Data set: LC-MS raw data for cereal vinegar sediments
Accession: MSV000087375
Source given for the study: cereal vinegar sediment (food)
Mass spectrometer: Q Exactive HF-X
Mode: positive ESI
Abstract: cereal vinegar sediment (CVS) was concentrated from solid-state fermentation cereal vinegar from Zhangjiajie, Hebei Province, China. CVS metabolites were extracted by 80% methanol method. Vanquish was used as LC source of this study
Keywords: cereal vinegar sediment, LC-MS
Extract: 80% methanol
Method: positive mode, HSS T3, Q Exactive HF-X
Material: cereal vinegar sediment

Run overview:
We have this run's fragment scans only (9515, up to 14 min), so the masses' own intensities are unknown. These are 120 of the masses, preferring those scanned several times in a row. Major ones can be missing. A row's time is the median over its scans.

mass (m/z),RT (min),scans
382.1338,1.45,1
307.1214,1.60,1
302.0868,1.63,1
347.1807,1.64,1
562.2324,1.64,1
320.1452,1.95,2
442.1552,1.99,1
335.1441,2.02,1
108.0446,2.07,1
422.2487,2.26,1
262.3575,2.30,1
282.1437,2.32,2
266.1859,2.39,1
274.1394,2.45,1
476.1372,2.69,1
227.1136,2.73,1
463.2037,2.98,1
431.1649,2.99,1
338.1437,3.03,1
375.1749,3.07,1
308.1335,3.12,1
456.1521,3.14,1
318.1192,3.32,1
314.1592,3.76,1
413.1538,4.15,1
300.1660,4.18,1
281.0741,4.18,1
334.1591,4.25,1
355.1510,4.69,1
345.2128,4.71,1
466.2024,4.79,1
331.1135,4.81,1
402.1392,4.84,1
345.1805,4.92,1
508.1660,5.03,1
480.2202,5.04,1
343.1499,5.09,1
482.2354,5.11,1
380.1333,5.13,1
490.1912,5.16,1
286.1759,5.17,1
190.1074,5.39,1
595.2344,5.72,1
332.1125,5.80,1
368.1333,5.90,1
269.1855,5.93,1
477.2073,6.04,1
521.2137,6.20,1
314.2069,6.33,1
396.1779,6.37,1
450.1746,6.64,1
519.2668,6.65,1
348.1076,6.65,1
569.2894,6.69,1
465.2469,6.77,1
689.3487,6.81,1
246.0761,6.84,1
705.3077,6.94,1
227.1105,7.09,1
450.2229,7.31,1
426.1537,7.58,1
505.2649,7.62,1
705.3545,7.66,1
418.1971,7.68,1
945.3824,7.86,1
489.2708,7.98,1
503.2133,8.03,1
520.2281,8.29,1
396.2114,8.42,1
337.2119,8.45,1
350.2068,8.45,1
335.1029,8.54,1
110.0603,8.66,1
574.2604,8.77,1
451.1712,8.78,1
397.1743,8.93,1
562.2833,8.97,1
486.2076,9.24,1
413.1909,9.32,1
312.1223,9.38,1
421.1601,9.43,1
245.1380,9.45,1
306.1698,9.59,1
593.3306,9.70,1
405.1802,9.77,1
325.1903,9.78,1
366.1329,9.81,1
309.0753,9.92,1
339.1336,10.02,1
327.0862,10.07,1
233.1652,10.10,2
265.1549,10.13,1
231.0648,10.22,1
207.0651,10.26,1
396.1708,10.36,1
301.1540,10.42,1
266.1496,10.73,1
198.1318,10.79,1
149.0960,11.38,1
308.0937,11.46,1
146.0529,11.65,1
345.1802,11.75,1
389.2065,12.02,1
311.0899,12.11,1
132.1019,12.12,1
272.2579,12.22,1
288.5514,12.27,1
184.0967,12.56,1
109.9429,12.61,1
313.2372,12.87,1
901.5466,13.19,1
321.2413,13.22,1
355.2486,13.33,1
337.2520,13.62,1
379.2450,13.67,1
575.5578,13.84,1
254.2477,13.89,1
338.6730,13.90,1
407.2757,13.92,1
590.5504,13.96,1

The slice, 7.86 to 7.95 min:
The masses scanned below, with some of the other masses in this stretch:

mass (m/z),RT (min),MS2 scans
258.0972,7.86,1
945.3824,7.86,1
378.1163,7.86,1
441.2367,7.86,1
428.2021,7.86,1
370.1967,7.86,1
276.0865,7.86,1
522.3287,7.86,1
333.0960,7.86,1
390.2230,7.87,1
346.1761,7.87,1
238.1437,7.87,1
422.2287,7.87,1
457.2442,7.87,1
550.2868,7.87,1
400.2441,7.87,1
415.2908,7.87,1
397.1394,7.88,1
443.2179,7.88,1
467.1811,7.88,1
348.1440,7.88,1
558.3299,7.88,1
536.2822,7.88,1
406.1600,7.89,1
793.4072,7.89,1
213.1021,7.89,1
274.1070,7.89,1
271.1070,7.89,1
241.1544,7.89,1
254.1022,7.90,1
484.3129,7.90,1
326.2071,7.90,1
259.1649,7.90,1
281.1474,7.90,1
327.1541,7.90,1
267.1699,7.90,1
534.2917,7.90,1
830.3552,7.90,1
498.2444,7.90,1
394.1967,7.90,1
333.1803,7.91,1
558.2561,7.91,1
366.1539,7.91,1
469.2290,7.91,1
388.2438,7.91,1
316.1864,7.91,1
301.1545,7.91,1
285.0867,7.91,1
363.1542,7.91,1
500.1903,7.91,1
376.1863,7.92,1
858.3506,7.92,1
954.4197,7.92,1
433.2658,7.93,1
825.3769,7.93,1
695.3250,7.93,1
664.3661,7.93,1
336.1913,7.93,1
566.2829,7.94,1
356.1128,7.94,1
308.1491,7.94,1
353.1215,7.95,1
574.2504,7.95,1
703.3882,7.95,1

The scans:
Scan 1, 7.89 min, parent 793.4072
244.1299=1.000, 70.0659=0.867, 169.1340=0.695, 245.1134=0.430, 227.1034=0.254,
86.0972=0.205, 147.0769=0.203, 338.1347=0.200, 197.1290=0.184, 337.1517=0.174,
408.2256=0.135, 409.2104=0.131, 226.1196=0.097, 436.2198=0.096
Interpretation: By mass alone: 169.1340 C9H17N2O+, 147.0769 C5H11N2O3+, 86.0972 C5H12N+, 70.0659 C4H8N+. Often a marker: 86.0972 (leucine or isoleucine immonium), 70.0659 (proline immonium); isomers are possible.

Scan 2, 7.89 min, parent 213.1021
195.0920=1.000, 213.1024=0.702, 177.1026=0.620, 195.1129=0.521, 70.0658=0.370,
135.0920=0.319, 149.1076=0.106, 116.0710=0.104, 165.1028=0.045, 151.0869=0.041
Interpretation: Likely formula C13H12N2O ([M+H]+, ion C13H13N2O+).

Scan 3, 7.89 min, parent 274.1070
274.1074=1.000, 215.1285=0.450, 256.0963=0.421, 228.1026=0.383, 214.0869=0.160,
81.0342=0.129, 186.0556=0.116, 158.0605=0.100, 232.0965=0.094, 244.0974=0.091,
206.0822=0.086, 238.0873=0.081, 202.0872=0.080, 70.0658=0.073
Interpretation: The ion is C15H16NO4+.
Peak assignments: 70.0658 C4H8N+; 81.0342 C5H5O+; 158.0605 C10H8NO+; 186.0556 C11H8NO2+ (C4H8O2 lost); 202.0872 C12H12NO2+ (C3H4O2 lost); 206.0822 C11H12NO3+ (C4H4O lost); 214.0869 C13H12NO2+ (C2H4O2 lost); 228.1026 C14H14NO2+ (CH2O2 lost); 238.0873 C15H12NO2+ (2 H2O lost); 244.0974 C14H14NO3+ (CH2O lost); 274.1074 precursor

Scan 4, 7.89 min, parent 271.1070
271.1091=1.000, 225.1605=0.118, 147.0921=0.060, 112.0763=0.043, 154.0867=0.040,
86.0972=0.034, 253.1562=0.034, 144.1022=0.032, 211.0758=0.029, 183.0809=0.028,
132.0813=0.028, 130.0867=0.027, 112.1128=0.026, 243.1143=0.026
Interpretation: Tentative composition C15H15N2O3+. This scan alone may not settle the call.

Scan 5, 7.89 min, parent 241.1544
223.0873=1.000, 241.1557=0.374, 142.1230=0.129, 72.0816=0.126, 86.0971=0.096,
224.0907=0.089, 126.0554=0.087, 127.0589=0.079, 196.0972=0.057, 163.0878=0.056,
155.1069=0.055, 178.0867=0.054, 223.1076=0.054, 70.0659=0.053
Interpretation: Tentative composition C12H21N2O3+.

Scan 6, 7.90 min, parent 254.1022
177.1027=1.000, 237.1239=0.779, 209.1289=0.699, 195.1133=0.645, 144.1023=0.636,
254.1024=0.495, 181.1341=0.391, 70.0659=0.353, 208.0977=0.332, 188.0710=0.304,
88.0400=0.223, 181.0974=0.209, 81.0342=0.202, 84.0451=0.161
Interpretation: The ion is C12H16NO5+. This scan alone may not settle the call. Much of the strong signal is not assigned to this ion.

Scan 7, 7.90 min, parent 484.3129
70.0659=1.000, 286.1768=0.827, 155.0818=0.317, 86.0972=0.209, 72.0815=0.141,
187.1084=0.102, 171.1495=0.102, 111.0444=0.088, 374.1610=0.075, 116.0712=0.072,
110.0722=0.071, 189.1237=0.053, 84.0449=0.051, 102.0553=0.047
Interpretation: Likely formula C23H41N5O6 ([M+H]+, ion C23H42N5O6+).
Peak assignments: 70.0659 C4H8N+; 72.0815 C4H10N+; 84.0449 C4H6NO+; 86.0972 C5H12N+; 102.0553 C4H8NO2+; 110.0722 C5H8N3+; 111.0444 C6H7O2+; 116.0712 C5H10NO2+; 155.0818 C7H11N2O2+; 171.1495 C9H19N2O+; 187.1084 C8H15N2O3+; 189.1237 C8H17N2O3+; 286.1768 C13H24N3O4+

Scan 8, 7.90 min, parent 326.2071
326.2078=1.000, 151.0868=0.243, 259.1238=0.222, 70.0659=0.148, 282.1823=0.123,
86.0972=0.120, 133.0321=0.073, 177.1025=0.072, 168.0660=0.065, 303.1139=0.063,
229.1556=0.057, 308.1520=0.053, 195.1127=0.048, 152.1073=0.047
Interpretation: By mass alone: 168.0660 C8H10NO3+, 152.1073 C9H14NO+, 86.0972 C5H12N+, 70.0659 C4H8N+. Often a marker: 86.0972 (leucine or isoleucine immonium), 70.0659 (proline immonium); isomers are possible.

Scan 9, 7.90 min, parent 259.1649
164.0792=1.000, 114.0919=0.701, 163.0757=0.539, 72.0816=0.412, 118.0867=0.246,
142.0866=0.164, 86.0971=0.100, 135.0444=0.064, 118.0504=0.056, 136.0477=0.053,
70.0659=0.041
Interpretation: Likely formula C12H22N2O4 ([M+H]+, ion C12H23N2O4+). Likely class: Carboxylic acids and derivatives.
Peak assignments: 70.0659 C4H8N+; 72.0816 C4H10N+; 86.0971 C5H12N+; 114.0919 C6H12NO+; 118.0504 C4H8NO3+; 118.0867 C5H12NO2+; 135.0444 C8H7O2+; 142.0866 C7H12NO2+; 163.0757 C10H11O2+

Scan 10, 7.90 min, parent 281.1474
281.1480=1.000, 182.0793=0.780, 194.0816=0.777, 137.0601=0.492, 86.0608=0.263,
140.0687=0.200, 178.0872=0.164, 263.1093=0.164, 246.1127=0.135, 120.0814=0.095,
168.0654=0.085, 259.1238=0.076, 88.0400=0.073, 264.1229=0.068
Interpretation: Likely formula C12H22N2O4 ([M+Na]+, ion C12H22N2NaO4+). Likely class: Carboxylic acids and derivatives. Another ion of the same compound would help confirm this.
Peak assignments: 86.0608 C4H8NO+; 88.0400 C3H6NO2+; 120.0814 C8H10N+; 137.0601 C8H9O2+; 140.0687 C5H11NNaO2+; 168.0654 C8H10NO3+; 178.0872 C10H12NO2+; 182.0793 C7H13NNaO3+ (C5H9NO lost); 194.0816 C10H12NO3+; 281.1480 precursor

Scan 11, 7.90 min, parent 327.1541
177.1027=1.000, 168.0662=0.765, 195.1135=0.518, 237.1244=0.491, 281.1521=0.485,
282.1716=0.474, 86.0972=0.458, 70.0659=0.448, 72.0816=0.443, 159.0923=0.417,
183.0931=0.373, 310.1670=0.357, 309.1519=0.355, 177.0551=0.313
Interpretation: Tentative composition C15H23N2O6+.
Peak assignments: 70.0659 C4H8N+; 72.0816 C4H10N+; 86.0972 C5H12N+; 159.0923 C10H11N2+; 168.0662 C8H10NO3+; 177.0551 C10H9O3+; 177.1027 C10H13N2O+; 183.0931 C12H11N2+; 195.1135 C10H15N2O2+; 237.1244 C12H17N2O3+ (C3H6O3 lost)

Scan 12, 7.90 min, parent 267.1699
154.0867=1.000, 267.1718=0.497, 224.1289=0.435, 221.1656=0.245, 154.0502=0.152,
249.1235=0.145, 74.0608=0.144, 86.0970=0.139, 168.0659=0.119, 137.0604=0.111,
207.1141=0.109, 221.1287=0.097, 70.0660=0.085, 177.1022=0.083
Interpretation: The ion is C14H23N2O3+.
Peak assignments: 70.0660 C4H8N+; 74.0608 C3H8NO+; 86.0970 C5H12N+; 137.0604 C8H9O2+; 154.0502 C7H8NO3+; 154.0867 C8H12NO2+; 168.0659 C8H10NO3+ (C6H13N lost); 177.1022 C10H13N2O+ (C4H10O2 lost); 207.1141 C11H15N2O2+ (C3H8O lost); 221.1287 C12H17N2O2+ (C2H6O lost); 221.1656 C13H21N2O+ (CH2O2 lost); 224.1289 C12H18NO3+ (C2H5N lost); 267.1718 precursor

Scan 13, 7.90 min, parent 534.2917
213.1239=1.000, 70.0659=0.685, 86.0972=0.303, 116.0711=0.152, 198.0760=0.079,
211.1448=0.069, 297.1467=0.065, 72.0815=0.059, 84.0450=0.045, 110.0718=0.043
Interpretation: Tentative composition C26H40N5O7+.
Peak assignments: 70.0659 C4H8N+; 72.0815 C4H10N+; 84.0450 C4H6NO+; 86.0972 C5H12N+; 110.0718 C5H8N3+; 116.0711 C5H10NO2+; 211.1448 C11H19N2O2+; 213.1239 C10H17N2O3+; 297.1467 C14H21N2O5+

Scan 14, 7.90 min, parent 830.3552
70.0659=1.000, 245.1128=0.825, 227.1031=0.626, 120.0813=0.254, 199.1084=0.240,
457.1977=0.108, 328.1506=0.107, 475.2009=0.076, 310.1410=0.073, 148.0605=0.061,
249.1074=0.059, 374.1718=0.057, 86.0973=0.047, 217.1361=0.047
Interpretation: By mass alone: 120.0813 C8H10N+, 70.0659 C4H8N+. Often a marker: 120.0813 (phenylalanine immonium), 70.0659 (proline immonium); isomers are possible.

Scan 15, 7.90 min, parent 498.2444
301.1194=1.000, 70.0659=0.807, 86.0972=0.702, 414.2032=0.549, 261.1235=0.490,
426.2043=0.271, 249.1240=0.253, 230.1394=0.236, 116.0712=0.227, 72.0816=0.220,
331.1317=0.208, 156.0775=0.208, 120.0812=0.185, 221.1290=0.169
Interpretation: By mass alone: 156.0775 C6H10N3O2+, 120.0812 C8H10N+, 116.0712 C5H10NO2+, 86.0972 C5H12N+, 72.0816 C4H10N+, 70.0659 C4H8N+. Often a marker: 120.0812 (phenylalanine immonium), 86.0972 (leucine or isoleucine immonium), 70.0659 (proline immonium); isomers are possible.

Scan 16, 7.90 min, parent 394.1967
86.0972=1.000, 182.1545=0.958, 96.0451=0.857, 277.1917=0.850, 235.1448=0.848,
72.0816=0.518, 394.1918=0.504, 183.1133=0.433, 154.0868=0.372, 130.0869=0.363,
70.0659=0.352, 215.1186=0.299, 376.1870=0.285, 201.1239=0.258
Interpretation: [M+H]+ of C19H27N3O6; probably Glu-Val-Phe, CC(C)C(NC(=O)C(N)CCC(=O)O)C(=O)NC(Cc1ccccc1)C(=O)O or a near isomer.
Peak assignments: 70.0659 C4H8N+; 72.0816 C4H10N+; 86.0972 C5H12N+; 96.0451 C5H6NO+; 130.0869 C6H12NO2+; 154.0868 C8H12NO2+; 182.1545 C11H20NO+; 183.1133 C9H15N2O2+; 201.1239 C9H17N2O3+; 215.1186 C13H15N2O+; 235.1448 C13H19N2O2+; 277.1917 C16H25N2O2+; 376.1870 C19H26N3O5+ (H2O lost)

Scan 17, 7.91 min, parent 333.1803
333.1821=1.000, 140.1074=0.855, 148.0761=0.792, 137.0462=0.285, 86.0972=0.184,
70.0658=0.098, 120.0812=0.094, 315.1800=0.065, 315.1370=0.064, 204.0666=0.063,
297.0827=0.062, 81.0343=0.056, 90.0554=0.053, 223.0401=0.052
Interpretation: Tentative composition C18H25N2O4+. Another ion of the same compound would help confirm this.
Peak assignments: 70.0658 C4H8N+; 81.0343 C5H5O+; 86.0972 C5H12N+; 90.0554 C3H8NO2+; 120.0812 C8H10N+; 140.1074 C8H14NO+; 148.0761 C9H10NO+; 204.0666 C11H10NO3+; 333.1821 precursor

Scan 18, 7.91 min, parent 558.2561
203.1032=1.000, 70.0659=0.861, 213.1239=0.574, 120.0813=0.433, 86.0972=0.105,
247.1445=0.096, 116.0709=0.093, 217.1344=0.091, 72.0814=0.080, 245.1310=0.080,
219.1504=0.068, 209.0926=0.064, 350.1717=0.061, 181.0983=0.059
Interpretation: By mass alone: 120.0813 C8H10N+, 116.0709 C5H10NO2+, 86.0972 C5H12N+, 72.0814 C4H10N+, 70.0659 C4H8N+. Often a marker: 120.0813 (phenylalanine immonium), 70.0659 (proline immonium); isomers are possible.

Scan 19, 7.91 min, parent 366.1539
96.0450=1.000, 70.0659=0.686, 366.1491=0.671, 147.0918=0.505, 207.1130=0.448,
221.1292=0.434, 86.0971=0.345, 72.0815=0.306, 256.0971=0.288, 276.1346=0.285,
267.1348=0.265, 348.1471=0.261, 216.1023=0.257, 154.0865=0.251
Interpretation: Tentative composition C18H24NO7+. Another ion of the same compound would help confirm this.
Peak assignments: 70.0659 C4H8N+; 72.0815 C4H10N+; 86.0971 C5H12N+; 96.0450 C5H6NO+; 154.0865 C8H12NO2+; 216.1023 C13H14NO2+; 256.0971 C15H14NO3+; 348.1471 C18H22NO6+ (H2O lost)

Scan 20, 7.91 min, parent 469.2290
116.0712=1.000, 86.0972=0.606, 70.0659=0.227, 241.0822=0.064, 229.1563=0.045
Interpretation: The ion is C21H33N4O8+. Likely class: Polypeptides.
Peak assignments: 70.0659 C4H8N+; 86.0972 C5H12N+; 116.0712 C5H10NO2+; 229.1563 C11H21N2O3+; 241.0822 C10H13N2O5+

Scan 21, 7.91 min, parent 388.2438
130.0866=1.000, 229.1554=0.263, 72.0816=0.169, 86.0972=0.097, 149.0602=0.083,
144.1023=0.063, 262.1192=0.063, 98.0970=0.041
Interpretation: Likely formula C18H33N3O6 ([M+H]+, ion C18H34N3O6+).
Peak assignments: 72.0816 C4H10N+; 86.0972 C5H12N+; 98.0970 C6H12N+; 130.0866 C6H12NO2+; 144.1023 C7H14NO2+; 149.0602 C9H9O2+; 229.1554 C11H21N2O3+

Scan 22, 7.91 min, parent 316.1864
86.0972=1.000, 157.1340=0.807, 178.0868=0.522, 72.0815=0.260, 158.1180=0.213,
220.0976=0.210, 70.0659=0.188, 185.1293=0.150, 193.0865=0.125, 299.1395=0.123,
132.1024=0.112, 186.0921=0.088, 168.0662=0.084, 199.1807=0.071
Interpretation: Likely formula C14H25N3O5 ([M+H]+, ion C14H26N3O5+).
Peak assignments: 70.0659 C4H8N+; 72.0815 C4H10N+; 86.0972 C5H12N+; 132.1024 C6H14NO2+; 157.1340 C8H17N2O+; 158.1180 C8H16NO2+; 168.0662 C8H10NO3+; 185.1293 C9H17N2O2+; 186.0921 C12H12NO+; 193.0865 C11H13O3+; 199.1807 C11H23N2O+; 220.0976 C12H14NO3+

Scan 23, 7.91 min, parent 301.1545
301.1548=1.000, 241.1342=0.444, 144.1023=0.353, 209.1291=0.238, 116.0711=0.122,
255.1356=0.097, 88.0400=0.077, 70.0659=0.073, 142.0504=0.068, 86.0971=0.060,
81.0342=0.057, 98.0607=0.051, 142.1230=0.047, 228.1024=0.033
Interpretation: C17H21N2O3+ fits the precursor's mass; [M+H]+ of C17H20N2O3. Structure not assigned.
Peak assignments: 70.0659 C4H8N+; 81.0342 C5H5O+; 86.0971 C5H12N+; 88.0400 C3H6NO2+; 98.0607 C5H8NO+; 116.0711 C5H10NO2+; 142.0504 C6H8NO3+; 142.1230 C8H16NO+; 144.1023 C7H14NO2+; 209.1291 C11H17N2O2+ (C6H4O lost); 228.1024 C14H14NO2+ (C3H7NO lost); 241.1342 C15H17N2O+ (C2H4O2 lost); 301.1548 precursor

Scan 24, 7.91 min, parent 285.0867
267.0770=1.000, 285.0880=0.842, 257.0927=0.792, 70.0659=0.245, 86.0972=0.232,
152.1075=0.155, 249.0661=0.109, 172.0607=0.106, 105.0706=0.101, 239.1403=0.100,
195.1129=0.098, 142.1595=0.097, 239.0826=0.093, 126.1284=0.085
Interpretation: Tentative composition C15H13N2O4+.
Peak assignments: 105.0706 C8H9+; 239.0826 C14H11N2O2+ (CH2O2 lost); 249.0661 C15H9N2O2+ (2 H2O lost); 257.0927 C14H13N2O3+ (CO lost); 267.0770 C15H11N2O3+ (H2O lost); 285.0880 precursor

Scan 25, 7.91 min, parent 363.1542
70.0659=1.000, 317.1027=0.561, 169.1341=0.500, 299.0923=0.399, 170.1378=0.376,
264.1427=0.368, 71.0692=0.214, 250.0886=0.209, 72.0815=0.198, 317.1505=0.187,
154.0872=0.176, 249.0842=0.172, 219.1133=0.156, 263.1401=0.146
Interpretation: Formula candidates: C18H23N2O6+ 0.79. If right, neutral C18H22N2O6, [M+H]+. If C18H23N2O6+: peaks explained: 317.1505 C17H21N2O4+, 317.1027 C17H17O6+, 299.0923 C17H15O5+, 263.1401 C14H19N2O3+, 219.1133 C12H15N2O2+, 169.1341 C9H17N2O+, 154.0872 C8H12NO2+, 72.0815 C4H10N+, 70.0659 C4H8N+. Neutral losses: CH2O2 to 317.1505.

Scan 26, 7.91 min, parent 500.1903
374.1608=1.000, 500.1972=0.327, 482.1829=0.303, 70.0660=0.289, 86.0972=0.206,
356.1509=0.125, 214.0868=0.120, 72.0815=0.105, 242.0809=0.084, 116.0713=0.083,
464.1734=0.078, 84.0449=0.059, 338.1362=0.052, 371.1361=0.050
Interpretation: Tentative composition C26H30NO9+.
Peak assignments: 70.0660 C4H8N+; 72.0815 C4H10N+; 84.0449 C4H6NO+; 86.0972 C5H12N+; 116.0713 C5H10NO2+; 214.0868 C13H12NO2+; 356.1509 C20H22NO5+; 371.1361 C17H23O9+; 374.1608 C20H24NO6+; 464.1734 C26H26NO7+ (2 H2O lost); 482.1829 C26H28NO8+ (H2O lost); 500.1972 precursor

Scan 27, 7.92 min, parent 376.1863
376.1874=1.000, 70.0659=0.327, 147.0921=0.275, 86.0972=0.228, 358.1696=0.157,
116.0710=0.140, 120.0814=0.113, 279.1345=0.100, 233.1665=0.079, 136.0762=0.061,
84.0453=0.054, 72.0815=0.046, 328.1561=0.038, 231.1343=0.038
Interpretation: Comes out with scan 16, and the two masses fit one molecule, C19H27N3O6, as [M+H]+ there and [M+H-H2O]+ here. The ion is then C19H26N3O5+.
Peak assignments: 70.0659 C4H8N+; 72.0815 C4H10N+; 84.0453 C4H6NO+; 86.0972 C5H12N+; 116.0710 C5H10NO2+; 120.0814 C8H10N+; 136.0762 C8H10NO+; 147.0921 C9H11N2+; 231.1343 C10H19N2O4+; 233.1665 C14H21N2O+; 279.1345 C14H19N2O4+ (C5H7NO lost); 376.1874 precursor

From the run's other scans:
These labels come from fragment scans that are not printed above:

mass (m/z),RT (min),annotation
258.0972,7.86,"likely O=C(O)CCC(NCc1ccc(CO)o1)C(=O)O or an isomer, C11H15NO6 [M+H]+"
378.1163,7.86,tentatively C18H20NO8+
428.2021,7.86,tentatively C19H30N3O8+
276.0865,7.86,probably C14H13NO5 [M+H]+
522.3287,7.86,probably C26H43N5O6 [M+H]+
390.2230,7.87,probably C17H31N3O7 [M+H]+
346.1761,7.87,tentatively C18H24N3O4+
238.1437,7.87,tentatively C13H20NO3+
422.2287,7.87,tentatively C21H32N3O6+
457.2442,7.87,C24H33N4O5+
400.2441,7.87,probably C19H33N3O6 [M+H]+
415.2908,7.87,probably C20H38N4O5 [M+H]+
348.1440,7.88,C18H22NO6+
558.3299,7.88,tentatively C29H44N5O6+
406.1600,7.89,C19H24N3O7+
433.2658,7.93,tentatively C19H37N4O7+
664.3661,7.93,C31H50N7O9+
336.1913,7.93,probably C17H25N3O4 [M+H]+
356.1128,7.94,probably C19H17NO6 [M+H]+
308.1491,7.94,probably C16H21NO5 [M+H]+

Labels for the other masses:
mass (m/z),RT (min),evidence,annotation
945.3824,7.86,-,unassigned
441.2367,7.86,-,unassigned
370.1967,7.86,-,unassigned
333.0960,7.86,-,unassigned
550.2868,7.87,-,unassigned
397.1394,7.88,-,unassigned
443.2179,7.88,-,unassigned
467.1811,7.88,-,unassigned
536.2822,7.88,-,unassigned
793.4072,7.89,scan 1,unassigned
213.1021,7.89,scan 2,probably C13H12N2O [M+H]+
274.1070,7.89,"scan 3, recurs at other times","C15H16NO4+ (perhaps background, or a peak's tail)"
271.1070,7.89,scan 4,tentatively C15H15N2O3+
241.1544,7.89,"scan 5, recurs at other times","tentatively C12H21N2O3+ (perhaps background, or a peak's tail)"
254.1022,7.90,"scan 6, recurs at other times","probably C12H16NO5+ (the spectrum may be mixed) (perhaps background, or a peak's tail)"
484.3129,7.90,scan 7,probably C23H41N5O6 [M+H]+
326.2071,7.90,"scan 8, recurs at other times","unassigned (perhaps background, or a peak's tail)"
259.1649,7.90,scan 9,probably C12H22N2O4 [M+H]+
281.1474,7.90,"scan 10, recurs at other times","probably C12H22N2O4 [M+Na]+ (perhaps background, or a peak's tail)"
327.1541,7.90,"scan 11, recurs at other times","tentatively C15H23N2O6+ (perhaps background, or a peak's tail)"
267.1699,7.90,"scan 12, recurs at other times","C14H23N2O3+ (perhaps background, or a peak's tail)"
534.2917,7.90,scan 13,tentatively C26H40N5O7+
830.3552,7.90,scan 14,unassigned
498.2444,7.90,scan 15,unassigned
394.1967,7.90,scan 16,"likely Glu-Val-Phe or an isomer, C19H27N3O6 [M+H]+"
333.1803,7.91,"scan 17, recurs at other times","tentatively C18H25N2O4+ (perhaps background, or a peak's tail)"
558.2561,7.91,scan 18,unassigned
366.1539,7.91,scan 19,tentatively C18H24NO7+
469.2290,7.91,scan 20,C21H33N4O8+
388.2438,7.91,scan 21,probably C18H33N3O6 [M+H]+
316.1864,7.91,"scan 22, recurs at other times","probably C14H25N3O5 [M+H]+ (perhaps background, or a peak's tail)"
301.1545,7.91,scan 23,probably C17H20N2O3 [M+H]+
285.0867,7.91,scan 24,tentatively C15H13N2O4+
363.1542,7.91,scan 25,unassigned
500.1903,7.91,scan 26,tentatively C26H30NO9+
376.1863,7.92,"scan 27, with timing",probably [M+H-H2O]+ of the molecule that gives 394.1967 (likely Glu-Val-Phe or an isomer)
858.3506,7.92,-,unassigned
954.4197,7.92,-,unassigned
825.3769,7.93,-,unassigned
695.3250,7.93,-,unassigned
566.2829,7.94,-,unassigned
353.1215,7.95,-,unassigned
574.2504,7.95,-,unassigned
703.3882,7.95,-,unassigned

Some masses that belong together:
- At 7.90 min, 2 masses probably come from one molecule, likely Glu-Val-Phe or an isomer (C19H27N3O6): 394.1967 [M+H]+ and 376.1863 [M+H-H2O]+.